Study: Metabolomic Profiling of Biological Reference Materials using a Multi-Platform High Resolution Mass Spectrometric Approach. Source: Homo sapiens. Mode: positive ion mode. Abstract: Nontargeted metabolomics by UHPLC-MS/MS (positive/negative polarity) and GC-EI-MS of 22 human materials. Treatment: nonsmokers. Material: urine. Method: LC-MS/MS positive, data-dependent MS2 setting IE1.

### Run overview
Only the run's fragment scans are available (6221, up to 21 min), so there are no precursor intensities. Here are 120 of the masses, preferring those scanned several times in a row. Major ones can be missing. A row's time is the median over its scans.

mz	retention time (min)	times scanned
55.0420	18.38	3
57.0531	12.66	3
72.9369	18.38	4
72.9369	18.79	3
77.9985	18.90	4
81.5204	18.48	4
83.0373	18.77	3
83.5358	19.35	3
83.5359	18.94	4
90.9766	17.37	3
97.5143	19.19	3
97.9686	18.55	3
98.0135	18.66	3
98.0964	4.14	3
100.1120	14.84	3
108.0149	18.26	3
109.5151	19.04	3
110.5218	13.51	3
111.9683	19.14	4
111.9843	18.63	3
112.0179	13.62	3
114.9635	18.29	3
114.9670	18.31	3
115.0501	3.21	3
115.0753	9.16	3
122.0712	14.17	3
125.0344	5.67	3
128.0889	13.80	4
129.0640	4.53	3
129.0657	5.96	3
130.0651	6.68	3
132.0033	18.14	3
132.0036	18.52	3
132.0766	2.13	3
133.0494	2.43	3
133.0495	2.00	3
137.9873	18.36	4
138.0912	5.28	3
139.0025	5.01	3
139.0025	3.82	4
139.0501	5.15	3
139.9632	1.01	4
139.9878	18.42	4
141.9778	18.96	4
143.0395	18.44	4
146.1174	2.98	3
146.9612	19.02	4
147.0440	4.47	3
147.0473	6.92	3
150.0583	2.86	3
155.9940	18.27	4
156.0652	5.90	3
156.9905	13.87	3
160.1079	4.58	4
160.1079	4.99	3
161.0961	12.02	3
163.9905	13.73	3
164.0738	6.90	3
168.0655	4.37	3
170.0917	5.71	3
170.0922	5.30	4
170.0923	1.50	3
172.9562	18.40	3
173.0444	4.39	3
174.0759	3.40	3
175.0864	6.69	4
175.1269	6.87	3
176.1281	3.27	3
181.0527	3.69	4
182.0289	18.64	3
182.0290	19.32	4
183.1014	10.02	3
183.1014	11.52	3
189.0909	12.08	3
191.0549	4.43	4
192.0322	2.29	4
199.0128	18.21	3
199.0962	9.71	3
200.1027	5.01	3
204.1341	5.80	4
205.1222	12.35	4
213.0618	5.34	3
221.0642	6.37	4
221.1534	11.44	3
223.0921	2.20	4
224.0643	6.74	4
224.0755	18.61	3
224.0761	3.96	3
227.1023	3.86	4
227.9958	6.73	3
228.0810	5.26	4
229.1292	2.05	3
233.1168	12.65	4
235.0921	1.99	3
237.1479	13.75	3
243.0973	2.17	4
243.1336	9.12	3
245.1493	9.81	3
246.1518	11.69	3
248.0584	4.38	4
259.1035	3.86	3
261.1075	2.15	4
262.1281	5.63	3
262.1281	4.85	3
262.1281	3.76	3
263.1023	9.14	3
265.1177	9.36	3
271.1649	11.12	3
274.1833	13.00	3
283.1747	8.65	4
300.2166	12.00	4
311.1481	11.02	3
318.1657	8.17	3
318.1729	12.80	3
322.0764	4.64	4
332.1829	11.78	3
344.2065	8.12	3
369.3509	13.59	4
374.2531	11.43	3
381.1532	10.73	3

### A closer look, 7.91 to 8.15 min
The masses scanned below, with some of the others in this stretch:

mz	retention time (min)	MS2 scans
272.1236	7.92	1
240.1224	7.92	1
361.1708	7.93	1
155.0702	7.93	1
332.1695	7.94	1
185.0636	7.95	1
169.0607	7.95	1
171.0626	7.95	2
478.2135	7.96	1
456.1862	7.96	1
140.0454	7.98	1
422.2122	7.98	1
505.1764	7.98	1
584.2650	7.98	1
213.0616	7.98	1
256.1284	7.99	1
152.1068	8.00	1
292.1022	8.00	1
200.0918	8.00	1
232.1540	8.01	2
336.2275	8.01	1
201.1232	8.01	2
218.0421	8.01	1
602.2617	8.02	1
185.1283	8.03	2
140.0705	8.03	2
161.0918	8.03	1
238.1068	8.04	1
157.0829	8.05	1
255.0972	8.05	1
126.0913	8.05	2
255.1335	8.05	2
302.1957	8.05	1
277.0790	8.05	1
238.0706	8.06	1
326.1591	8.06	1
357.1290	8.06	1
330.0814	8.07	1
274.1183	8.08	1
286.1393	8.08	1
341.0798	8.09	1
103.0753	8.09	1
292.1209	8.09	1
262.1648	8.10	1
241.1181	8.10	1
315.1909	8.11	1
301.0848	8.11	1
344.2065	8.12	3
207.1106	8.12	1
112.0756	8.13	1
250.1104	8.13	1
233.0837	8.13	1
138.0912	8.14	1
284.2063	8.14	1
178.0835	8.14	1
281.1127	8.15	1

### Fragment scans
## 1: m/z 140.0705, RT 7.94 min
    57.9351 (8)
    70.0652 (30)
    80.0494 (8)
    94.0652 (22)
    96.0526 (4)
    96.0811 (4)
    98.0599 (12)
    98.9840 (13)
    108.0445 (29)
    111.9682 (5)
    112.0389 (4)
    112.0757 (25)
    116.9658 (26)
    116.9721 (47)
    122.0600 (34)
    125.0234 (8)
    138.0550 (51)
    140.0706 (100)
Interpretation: Ion formula C7H10NO2+; adduct and structure open. May be an in-source fragment. Confidence 1.00.
Peak assignments: m/z 140.0706 precursor | m/z 122.0600 C7H8NO+ (loss of H2O) | m/z 112.0757 C6H10NO+ (loss of CO) | m/z 112.0389 C5H6NO2+ (loss of C2H4) | m/z 108.0445 C6H6NO+ (loss of CH4O) | m/z 98.0599 C5H8NO+ (loss of C2H2O) | m/z 96.0811 C6H10N+ (loss of CO2) | m/z 94.0652 C6H8N+ (loss of CH2O2) | m/z 80.0494 C5H6N+ (loss of C2H4O2) | m/z 70.0652 C4H8N+ (loss of C3H2O2)

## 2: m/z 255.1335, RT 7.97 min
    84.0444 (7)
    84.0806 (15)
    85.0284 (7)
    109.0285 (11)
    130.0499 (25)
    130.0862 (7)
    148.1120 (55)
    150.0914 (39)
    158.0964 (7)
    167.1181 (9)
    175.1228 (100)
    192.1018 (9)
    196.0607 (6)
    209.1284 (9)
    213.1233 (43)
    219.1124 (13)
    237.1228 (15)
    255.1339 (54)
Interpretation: Tentatively pyrraline, NC(CCCCn1c(C=O)ccc1CO)C(=O)O or a related isomer (C12H18N2O4, [M+H]+). Confidence 0.56.
Peak assignments: m/z 255.1339 precursor | m/z 237.1228 C12H17N2O3+ (loss of H2O) | m/z 219.1124 C12H15N2O2+ (loss of 2 H2O) | m/z 213.1233 C10H17N2O3+ (loss of C2H2O) | m/z 209.1284 C11H17N2O2+ (loss of CH2O2) | m/z 196.0607 C9H10NO4+ (loss of C3H9N) | m/z 192.1018 C11H14NO2+ (loss of CH5NO2) | m/z 175.1228 C11H15N2+ (loss of CH4O4) | m/z 167.1181 C9H15N2O+ (loss of C3H4O3) | m/z 158.0964 C11H12N+ | m/z 150.0914 C9H12NO+ | m/z 148.1120 C10H14N+ | m/z 130.0862 C6H12NO2+ | m/z 130.0499 C5H8NO3+ | m/z 109.0285 C6H5O2+ | m/z 85.0284 C4H5O2+ | m/z 84.0806 C5H10N+ | m/z 84.0444 C4H6NO+
Possible structures for C12H18N2O4 [M+H]+ (probability): pyrraline, NC(CCCCn1c(C=O)ccc1CO)C(=O)O 0.30 | CCCCC(N)(C(=O)O)n1c(C=O)ccc1CO 0.12 | not listed 0.58

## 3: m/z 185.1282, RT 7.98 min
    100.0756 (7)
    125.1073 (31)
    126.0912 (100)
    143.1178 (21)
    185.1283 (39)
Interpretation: Ion formula C9H17N2O2+; adduct and structure open. Confidence 1.00.
Peak assignments: m/z 185.1283 precursor | m/z 143.1178 C7H15N2O+ (loss of C2H2O) | m/z 126.0912 C7H12NO+ (loss of C2H5NO) | m/z 125.1073 C7H13N2+ (loss of C2H4O2) | m/z 100.0756 C5H10NO+ (loss of C4H7NO)

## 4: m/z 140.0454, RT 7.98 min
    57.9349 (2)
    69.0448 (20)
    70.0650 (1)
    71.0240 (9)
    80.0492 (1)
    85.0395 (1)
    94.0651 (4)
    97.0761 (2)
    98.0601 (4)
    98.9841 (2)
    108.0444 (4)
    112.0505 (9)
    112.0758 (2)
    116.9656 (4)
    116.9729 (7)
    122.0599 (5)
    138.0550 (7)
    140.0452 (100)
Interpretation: Best ion formula, uncertain: C5H6N3O2+. Confidence 0.51.
Peak assignments: m/z 140.0452 precursor | m/z 112.0505 C4H6N3O+ (loss of CO) | m/z 85.0395 C3H5N2O+ (loss of C2HNO) | m/z 71.0240 C2H3N2O+ (loss of C3H3NO) | m/z 69.0448 C3H5N2+ (loss of C2HNO2)

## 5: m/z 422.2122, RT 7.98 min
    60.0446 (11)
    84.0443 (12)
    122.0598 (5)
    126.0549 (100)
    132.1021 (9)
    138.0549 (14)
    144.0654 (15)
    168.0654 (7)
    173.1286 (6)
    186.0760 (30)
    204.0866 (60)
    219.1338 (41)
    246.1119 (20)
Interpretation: Likely formula C17H31N3O9 ([M+H]+, ion C17H32N3O9+). Confidence 0.90.
Peak assignments: m/z 246.1119 C14H16NO3+ | m/z 219.1338 C9H19N2O4+ | m/z 204.0866 C8H14NO5+ | m/z 186.0760 C8H12NO4+ | m/z 173.1286 C8H17N2O2+ | m/z 168.0654 C8H10NO3+ | m/z 144.0654 C6H10NO3+ | m/z 138.0549 C7H8NO2+ | m/z 132.1021 C6H14NO2+ | m/z 126.0549 C6H8NO2+ | m/z 122.0598 C7H8NO+ | m/z 84.0443 C4H6NO+ | m/z 60.0446 C2H6NO+
Possible structures for C17H31N3O9 [M+H]+ (probability): CC(=O)NC1C(OC(C)C(N)C(=O)NC(C(=O)O)C(C)C)OC(CO)C(O)C1O (in silico) 0.17 | not listed 0.83

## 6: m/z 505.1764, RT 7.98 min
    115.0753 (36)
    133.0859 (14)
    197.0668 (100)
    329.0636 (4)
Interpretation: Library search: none. No confident formula. Fragments with one fitting formula: 133.0859 C6H13O3+, 115.0753 C6H11O2+.

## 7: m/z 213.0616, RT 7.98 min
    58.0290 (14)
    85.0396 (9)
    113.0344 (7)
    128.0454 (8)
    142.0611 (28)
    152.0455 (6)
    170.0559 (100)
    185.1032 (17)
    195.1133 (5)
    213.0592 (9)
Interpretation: Likely formula C7H8N4O4 ([M+H]+, ion C7H9N4O4+). Confidence 0.94.
Peak assignments: m/z 170.0559 C6H8N3O3+ (loss of HNCO) | m/z 152.0455 C6H6N3O2+ (loss of CH3NO2) | m/z 142.0611 C5H8N3O2+ (loss of C2HNO2) | m/z 128.0454 C4H6N3O2+ (loss of C3H3NO2) | m/z 113.0344 C4H5N2O2+ | m/z 85.0396 C3H5N2O+ | m/z 58.0290 C2H4NO+

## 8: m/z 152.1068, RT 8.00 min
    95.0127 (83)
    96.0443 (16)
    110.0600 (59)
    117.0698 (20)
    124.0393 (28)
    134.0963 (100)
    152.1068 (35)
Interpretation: Likely formula C9H13NO ([M+H]+, ion C9H14NO+). This scan alone may not settle the call. Confidence 0.80.
Peak assignments: m/z 152.1068 precursor | m/z 134.0963 C9H12N+ (loss of H2O) | m/z 117.0698 C9H9+ (loss of H2O + NH3) | m/z 110.0600 C6H8NO+ (loss of C3H6) | m/z 96.0443 C5H6NO+ (loss of C4H8)

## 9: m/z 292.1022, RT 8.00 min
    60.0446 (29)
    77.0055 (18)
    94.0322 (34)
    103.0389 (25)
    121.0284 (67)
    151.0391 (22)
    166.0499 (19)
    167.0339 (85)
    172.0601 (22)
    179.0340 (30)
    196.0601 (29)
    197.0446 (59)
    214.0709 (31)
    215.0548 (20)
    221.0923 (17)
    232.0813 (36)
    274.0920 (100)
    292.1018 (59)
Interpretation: Ion formula C11H18NO8+; adduct and structure open. Confidence 1.00. Likely class: Organooxygen compounds.
Peak assignments: m/z 292.1018 precursor | m/z 274.0920 C11H16NO7+ (loss of H2O) | m/z 232.0813 C9H14NO6+ (loss of C2H4O2) | m/z 215.0548 C9H11O6+ (loss of C2H7NO2) | m/z 214.0709 C9H12NO5+ (loss of C2H6O3) | m/z 197.0446 C9H9O5+ | m/z 196.0601 C9H10NO4+ | m/z 179.0340 C9H7O4+ | m/z 172.0601 C7H10NO4+ | m/z 167.0339 C8H7O4+ | m/z 166.0499 C8H8NO3+ | m/z 151.0391 C8H7O3+ | m/z 121.0284 C7H5O2+ | m/z 103.0389 C4H7O3+ | m/z 60.0446 C2H6NO+

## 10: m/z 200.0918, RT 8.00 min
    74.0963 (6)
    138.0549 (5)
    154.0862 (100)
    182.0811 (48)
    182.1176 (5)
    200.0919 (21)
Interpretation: Best ion formula, uncertain: C9H14NO4+. This scan alone may not settle the call. Confidence 0.89.
Peak assignments: m/z 200.0919 precursor | m/z 182.0811 C9H12NO3+ (loss of H2O) | m/z 154.0862 C8H12NO2+ (loss of CH2O2) | m/z 138.0549 C7H8NO2+ (loss of C2H6O2)

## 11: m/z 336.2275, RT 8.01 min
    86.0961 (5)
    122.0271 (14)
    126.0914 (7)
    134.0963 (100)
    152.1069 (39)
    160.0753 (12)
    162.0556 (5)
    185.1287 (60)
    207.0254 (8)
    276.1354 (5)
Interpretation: Formula only (level 4): C18H29N3O3, [M+H]+.
Peak assignments: m/z 185.1287 C9H17N2O2+ | m/z 162.0556 C9H8NO2+ | m/z 160.0753 C10H10NO+ | m/z 152.1069 C9H14NO+ | m/z 134.0963 C9H12N+ | m/z 126.0914 C7H12NO+ | m/z 86.0961 C5H12N+

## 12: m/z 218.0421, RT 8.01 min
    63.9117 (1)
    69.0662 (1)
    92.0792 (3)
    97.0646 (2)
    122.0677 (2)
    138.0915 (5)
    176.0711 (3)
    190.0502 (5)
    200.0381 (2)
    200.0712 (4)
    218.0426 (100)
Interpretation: Ion formula C9H9NNaO4+; adduct and structure open. Another ion of the same compound would help confirm this.

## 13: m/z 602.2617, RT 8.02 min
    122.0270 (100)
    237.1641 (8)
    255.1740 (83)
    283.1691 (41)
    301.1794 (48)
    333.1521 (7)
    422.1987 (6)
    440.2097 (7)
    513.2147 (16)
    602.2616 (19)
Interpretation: Best ion formula, uncertain: C28H44NO11S+. Confidence 0.76.
Peak assignments: m/z 602.2616 precursor | m/z 513.2147 C25H37O9S+ (loss of C3H7NO2) | m/z 440.2097 C22H34NO6S+ | m/z 422.1987 C22H32NO5S+ | m/z 333.1521 C19H25O3S+ | m/z 301.1794 C19H25O3+ | m/z 283.1691 C19H23O2+ | m/z 255.1740 C18H23O+ | m/z 237.1641 C18H21+ | m/z 122.0270 C3H8NO2S+

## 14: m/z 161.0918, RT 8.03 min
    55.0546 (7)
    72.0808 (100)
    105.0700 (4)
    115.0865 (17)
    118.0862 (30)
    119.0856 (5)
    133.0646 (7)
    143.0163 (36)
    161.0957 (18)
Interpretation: Likely formula C6H12N2O3 ([M+H]+, ion C6H13N2O3+). Confidence 1.00.
Peak assignments: m/z 118.0862 C5H12NO2+ (loss of HNCO) | m/z 115.0865 C5H11N2O+ (loss of CH2O2) | m/z 72.0808 C4H10N+ (loss of C2H3NO3) | m/z 55.0546 C4H7+
Possible structures for C6H12N2O3 [M+H]+ (probability): N-carbamoyl-valine, CC(C)C(NC(N)=O)C(=O)O 0.47 | not listed 0.53

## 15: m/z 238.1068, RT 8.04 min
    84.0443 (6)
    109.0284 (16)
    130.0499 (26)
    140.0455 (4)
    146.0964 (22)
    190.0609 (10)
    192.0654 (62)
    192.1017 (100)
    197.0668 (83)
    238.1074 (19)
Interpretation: [M+H]+ of C12H15NO4; best candidate, uncertain: 1-carboxyethylphenylalanine, CC(NC(Cc1ccccc1)C(=O)O)C(=O)O. Confidence 0.52. Likely class: Carboxylic acids and derivatives.
Peak assignments: m/z 238.1074 precursor | m/z 192.1017 C11H14NO2+ (loss of CH2O2) | m/z 192.0654 C10H10NO3+ (loss of C2H6O) | m/z 146.0964 C10H12N+ (loss of C2H4O4) | m/z 130.0499 C5H8NO3+ | m/z 109.0284 C6H5O2+ | m/z 84.0443 C4H6NO+
Possible structures for C12H15NO4 [M+H]+ (probability): 1-carboxyethylphenylalanine, CC(NC(Cc1ccccc1)C(=O)O)C(=O)O 0.52 | not listed 0.48

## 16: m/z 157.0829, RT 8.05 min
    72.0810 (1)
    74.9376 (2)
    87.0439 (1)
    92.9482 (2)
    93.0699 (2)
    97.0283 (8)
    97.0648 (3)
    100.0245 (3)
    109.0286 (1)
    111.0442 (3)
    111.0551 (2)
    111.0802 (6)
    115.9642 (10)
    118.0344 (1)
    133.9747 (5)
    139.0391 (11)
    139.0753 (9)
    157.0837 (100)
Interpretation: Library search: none. No confident formula. Fragments with one fitting formula: 111.0551 C5H7N2O+, 111.0442 C6H7O2+, 97.0283 C5H5O2+, 87.0439 C4H7O2+.

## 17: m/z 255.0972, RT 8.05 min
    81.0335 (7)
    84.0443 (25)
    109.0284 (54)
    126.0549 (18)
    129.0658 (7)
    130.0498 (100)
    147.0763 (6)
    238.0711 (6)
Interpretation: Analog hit: a known compound | CC=CC=CC(=O)NC(CCC(N)=O)C(=O)O | [M+H]+ | delta +13.9793 | +O -H2. That gives C11H14N2O5 ([M+H]+). Suggests CH2 oxidized to a carbonyl. The scaffold is a hypothesis.
Peak assignments: m/z 238.0711 C11H12NO5+ (loss of NH3) | m/z 147.0763 C5H11N2O3+ | m/z 130.0498 C5H8NO3+ | m/z 129.0658 C5H9N2O2+ | m/z 126.0549 C6H8NO2+ | m/z 109.0284 C6H5O2+ | m/z 84.0443 C4H6NO+ | m/z 81.0335 C5H5O+

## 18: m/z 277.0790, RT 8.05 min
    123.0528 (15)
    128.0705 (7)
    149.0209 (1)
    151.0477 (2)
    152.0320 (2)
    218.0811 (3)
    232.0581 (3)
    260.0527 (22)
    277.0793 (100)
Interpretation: Elutes with scan 17, and together they fit one molecule, C11H14N2O5, as [M+H]+ there and [M+Na]+ here. The ion is then C11H14N2NaO5+.
Peak assignments: m/z 277.0793 precursor | m/z 260.0527 C11H11NNaO5+ (loss of NH3) | m/z 232.0581 C10H11NNaO4+ (loss of CH3NO) | m/z 152.0320 C5H7NNaO3+ | m/z 151.0477 C5H8N2NaO2+ | m/z 149.0209 C6H6NaO3+ | m/z 128.0705 C6H10NO2+ | m/z 123.0528 C4H8N2NaO+
Possible structures for C11H14N2O5 [M+Na]+ (probability): Cc1occc1C(=O)NC(CCC(N)=O)C(=O)O 0.13 | 5-amino-2-[[2-(furan-2-yl)acetyl]amino]-5-oxopentanoic acid, NC(=O)CCC(NC(=O)Cc1ccco1)C(=O)O (in silico) 0.12 | not listed 0.75

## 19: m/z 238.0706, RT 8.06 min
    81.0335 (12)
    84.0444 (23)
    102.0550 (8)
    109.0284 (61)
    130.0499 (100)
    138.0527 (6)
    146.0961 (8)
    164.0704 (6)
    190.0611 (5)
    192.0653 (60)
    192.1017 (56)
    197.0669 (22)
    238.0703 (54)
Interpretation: Comes out with scan 17, and the two masses fit one molecule, C11H14N2O5, as [M+H]+ there and [M+H-NH3]+ here. So this ion is probably C11H12NO5+.
Peak assignments: m/z 238.0703 precursor | m/z 192.0653 C10H10NO3+ (loss of CH2O2) | m/z 164.0704 C9H10NO2+ (loss of C2H2O3) | m/z 130.0499 C5H8NO3+ | m/z 109.0284 C6H5O2+ | m/z 102.0550 C4H8NO2+ | m/z 84.0444 C4H6NO+ | m/z 81.0335 C5H5O+

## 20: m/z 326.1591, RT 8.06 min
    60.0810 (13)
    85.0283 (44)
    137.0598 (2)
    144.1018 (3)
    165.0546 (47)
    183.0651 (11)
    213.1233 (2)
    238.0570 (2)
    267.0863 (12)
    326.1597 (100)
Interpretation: Likely formula C16H23NO6 ([M+H]+, ion C16H24NO6+). Confidence 0.75.
Peak assignments: m/z 326.1597 precursor | m/z 267.0863 C13H15O6+ (loss of C3H9N) | m/z 183.0651 C9H11O4+ | m/z 165.0546 C9H9O3+ | m/z 144.1018 C7H14NO2+ | m/z 137.0598 C8H9O2+ | m/z 85.0283 C4H5O2+ | m/z 60.0810 C3H10N+
Possible structures for C16H23NO6 [M+H]+ (probability): C[N+](C)(C)CC(CC(=O)[O-])OC(=O)CCc1cc(O)cc(O)c1 (in silico) 0.13 | not listed 0.87

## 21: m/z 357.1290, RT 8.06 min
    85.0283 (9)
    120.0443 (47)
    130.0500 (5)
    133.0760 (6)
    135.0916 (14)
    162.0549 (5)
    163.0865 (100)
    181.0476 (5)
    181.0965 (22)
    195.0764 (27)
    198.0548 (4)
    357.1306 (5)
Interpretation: Best ion formula, uncertain: C15H21N2O8+. Confidence 0.58.
Peak assignments: m/z 357.1306 precursor | m/z 198.0548 C12H8NO2+ | m/z 195.0764 C9H11N2O3+ | m/z 181.0965 C9H13N2O2+ | m/z 163.0865 C9H11N2O+ | m/z 162.0549 C9H8NO2+ | m/z 135.0916 C8H11N2+ | m/z 133.0760 C8H9N2+ | m/z 130.0500 C5H8NO3+ | m/z 120.0443 C7H6NO+ | m/z 85.0283 C4H5O2+

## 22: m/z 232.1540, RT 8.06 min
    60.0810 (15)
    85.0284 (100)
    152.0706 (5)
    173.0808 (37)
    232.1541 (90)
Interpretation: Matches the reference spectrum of CAR 4:0: C11H22NO4, ion [M]+.
Peak assignments: m/z 232.1541 precursor | m/z 173.0808 C8H13O4+ (loss of C3H9N) | m/z 85.0284 C4H5O2+ | m/z 60.0810 C3H10N+

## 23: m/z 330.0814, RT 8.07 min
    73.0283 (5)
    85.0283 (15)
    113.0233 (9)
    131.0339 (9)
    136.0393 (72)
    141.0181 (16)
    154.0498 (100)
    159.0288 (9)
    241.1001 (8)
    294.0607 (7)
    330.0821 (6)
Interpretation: Ion formula C13H16NO9+; adduct and structure open. Confidence 0.97.
Peak assignments: m/z 330.0821 precursor | m/z 294.0607 C13H12NO7+ (loss of 2 H2O) | m/z 159.0288 C6H7O5+ | m/z 154.0498 C7H8NO3+ | m/z 141.0181 C6H5O4+ | m/z 136.0393 C7H6NO2+ | m/z 131.0339 C5H7O4+ | m/z 113.0233 C5H5O3+ | m/z 85.0283 C4H5O2+ | m/z 73.0283 C3H5O2+

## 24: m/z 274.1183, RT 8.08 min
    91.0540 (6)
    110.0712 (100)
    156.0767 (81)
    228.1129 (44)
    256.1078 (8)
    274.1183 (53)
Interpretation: C14H15N3O3, [M+H]+, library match (level 2). SMILES O=C(Cc1ccccc1)NC(Cc1cnc[nH]1)C(=O)O.
Peak assignments: m/z 274.1183 precursor | m/z 256.1078 C14H14N3O2+ (loss of H2O) | m/z 228.1129 C13H14N3O+ (loss of CH2O2) | m/z 156.0767 C6H10N3O2+ (piece *NC(Cc1cnc[nH]1)C(=O)O) | m/z 110.0712 C5H8N3+ histidine immonium | m/z 91.0540 C7H7+ benzyl/tropylium

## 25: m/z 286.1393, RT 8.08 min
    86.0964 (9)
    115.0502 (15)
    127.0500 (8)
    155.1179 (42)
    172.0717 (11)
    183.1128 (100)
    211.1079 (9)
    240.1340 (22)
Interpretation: Ion formula C12H20N3O5+; adduct and structure open. Confidence 0.99.
Peak assignments: m/z 240.1340 C11H18N3O3+ (loss of CH2O2) | m/z 211.1079 C10H15N2O3+ (loss of C2H5NO2) | m/z 183.1128 C9H15N2O2+ | m/z 172.0717 C6H10N3O3+ | m/z 155.1179 C8H15N2O+ | m/z 127.0500 C5H7N2O2+ | m/z 115.0502 C4H7N2O2+ | m/z 86.0964 C5H12N+

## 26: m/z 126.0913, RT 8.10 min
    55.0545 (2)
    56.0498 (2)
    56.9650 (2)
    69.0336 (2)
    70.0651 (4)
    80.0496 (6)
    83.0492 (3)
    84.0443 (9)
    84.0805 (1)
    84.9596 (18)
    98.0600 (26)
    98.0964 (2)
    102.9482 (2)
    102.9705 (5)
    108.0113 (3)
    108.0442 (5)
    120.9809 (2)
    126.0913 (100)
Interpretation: Best ion formula, uncertain: C7H12NO+. May be an in-source fragment. Confidence 0.81.
Peak assignments: m/z 126.0913 precursor | m/z 98.0964 C6H12N+ (loss of CO) | m/z 98.0600 C5H8NO+ (loss of C2H4) | m/z 84.0805 C5H10N+ (loss of C2H2O) | m/z 84.0443 C4H6NO+ (loss of C3H6) | m/z 83.0492 C5H7O+ (loss of C2H5N) | m/z 80.0496 C5H6N+ (loss of C2H6O) | m/z 70.0651 C4H8N+ (loss of C3H4O) | m/z 69.0336 C4H5O+ (loss of C3H7N) | m/z 56.0498 C3H6N+ (loss of C4H6O) | m/z 55.0545 C4H7+ (loss of C3H5NO)

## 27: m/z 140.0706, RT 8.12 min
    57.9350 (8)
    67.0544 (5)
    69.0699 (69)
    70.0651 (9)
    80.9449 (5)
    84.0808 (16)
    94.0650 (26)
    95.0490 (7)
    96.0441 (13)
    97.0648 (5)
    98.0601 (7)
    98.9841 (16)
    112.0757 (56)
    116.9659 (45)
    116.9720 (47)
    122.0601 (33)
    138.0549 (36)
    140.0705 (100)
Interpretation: Best ion formula, uncertain: C7H10NO2+. Confidence 0.81.
Peak assignments: m/z 140.0705 precursor | m/z 122.0601 C7H8NO+ (loss of H2O) | m/z 112.0757 C6H10NO+ (loss of CO) | m/z 98.0601 C5H8NO+ (loss of C2H2O) | m/z 97.0648 C6H9O+ (loss of HNCO) | m/z 96.0441 C5H6NO+ (loss of C2H4O) | m/z 95.0490 C6H7O+ (loss of CH3NO) | m/z 94.0650 C6H8N+ (loss of CH2O2) | m/z 84.0808 C5H10N+ (loss of C2O2) | m/z 70.0651 C4H8N+ (loss of C3H2O2) | m/z 69.0699 C5H9+ (loss of C2HNO2) | m/z 67.0544 C5H7+ (loss of C2H3NO2)

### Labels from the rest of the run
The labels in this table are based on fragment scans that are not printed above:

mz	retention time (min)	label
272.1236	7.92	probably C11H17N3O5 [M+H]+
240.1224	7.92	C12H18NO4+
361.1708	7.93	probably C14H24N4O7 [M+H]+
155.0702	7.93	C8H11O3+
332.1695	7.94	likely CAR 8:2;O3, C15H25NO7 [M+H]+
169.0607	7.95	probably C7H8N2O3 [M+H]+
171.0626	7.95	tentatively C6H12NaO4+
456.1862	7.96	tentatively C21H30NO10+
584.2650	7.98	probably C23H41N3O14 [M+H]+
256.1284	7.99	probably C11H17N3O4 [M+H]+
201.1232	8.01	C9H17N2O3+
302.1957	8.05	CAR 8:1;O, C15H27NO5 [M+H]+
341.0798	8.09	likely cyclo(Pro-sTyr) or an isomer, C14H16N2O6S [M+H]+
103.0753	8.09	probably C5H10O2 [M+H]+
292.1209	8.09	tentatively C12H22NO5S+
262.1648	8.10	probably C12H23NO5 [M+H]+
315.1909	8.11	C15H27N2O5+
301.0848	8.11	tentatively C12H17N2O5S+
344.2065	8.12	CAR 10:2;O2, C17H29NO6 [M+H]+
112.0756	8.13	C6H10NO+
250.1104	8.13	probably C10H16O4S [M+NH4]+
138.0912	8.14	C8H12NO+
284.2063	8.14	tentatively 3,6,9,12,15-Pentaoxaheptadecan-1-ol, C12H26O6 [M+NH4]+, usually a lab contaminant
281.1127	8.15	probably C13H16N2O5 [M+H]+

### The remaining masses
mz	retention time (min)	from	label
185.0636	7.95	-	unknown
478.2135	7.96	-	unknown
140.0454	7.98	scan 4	tentatively C5H6N3O2+
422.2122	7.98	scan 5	probably C17H31N3O9 [M+H]+
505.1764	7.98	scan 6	unknown
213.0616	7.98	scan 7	probably C7H8N4O4 [M+H]+
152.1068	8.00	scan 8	probably C9H13NO [M+H]+
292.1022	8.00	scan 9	C11H18NO8+
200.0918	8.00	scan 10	tentatively C9H14NO4+
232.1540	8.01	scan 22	putatively CAR 4:0, C11H22NO4 [M]+
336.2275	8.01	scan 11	probably C18H29N3O3 [M+H]+
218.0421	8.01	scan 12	probably C9H9NNaO4+
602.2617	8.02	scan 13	tentatively C28H44NO11S+
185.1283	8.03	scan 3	C9H17N2O2+
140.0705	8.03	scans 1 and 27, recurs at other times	C7H10NO2+ (perhaps background, or a peak's tail)
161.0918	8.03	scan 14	probably C6H12N2O3 [M+H]+
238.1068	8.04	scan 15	tentatively 1-carboxyethylphenylalanine, C12H15NO4 [M+H]+
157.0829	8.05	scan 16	unknown
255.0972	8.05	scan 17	probably C11H14N2O5 [M+H]+
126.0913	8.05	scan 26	tentatively C7H12NO+
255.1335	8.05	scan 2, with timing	tentatively pyrraline or an isomer, C12H18N2O4 [M+H]+, though it may just be [M+NH4]+ of the molecule that gives 238.1068 (tentatively 1-carboxyethylphenylalanine)
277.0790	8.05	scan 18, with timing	probably [M+Na]+ of the molecule that gives 255.0972 (C11H14N2O5)
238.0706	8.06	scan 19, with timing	probably [M+H-NH3]+ of the molecule that gives 255.0972 (C11H14N2O5)
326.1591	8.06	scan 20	probably C16H23NO6 [M+H]+
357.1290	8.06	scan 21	tentatively C15H21N2O8+
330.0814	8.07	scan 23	C13H16NO9+
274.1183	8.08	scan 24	putatively O=C(Cc1ccccc1)NC(Cc1cnc[nH]1)C(=O)O, C14H15N3O3 [M+H]+
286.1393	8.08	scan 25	C12H20N3O5+
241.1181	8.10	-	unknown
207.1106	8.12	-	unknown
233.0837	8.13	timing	probably [M+H]+ of the molecule that gives 250.1104 (C10H16O4S)
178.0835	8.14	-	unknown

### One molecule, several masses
- At 8.05 min, 3 masses probably come from one molecule, C11H14N2O5: 255.0972 [M+H]+, 277.0790 [M+Na]+ and 238.0706 [M+H-NH3]+.
- At 8.13 min, 2 masses probably come from one molecule, C10H16O4S: 250.1104 [M+NH4]+ and 233.0837 [M+H]+.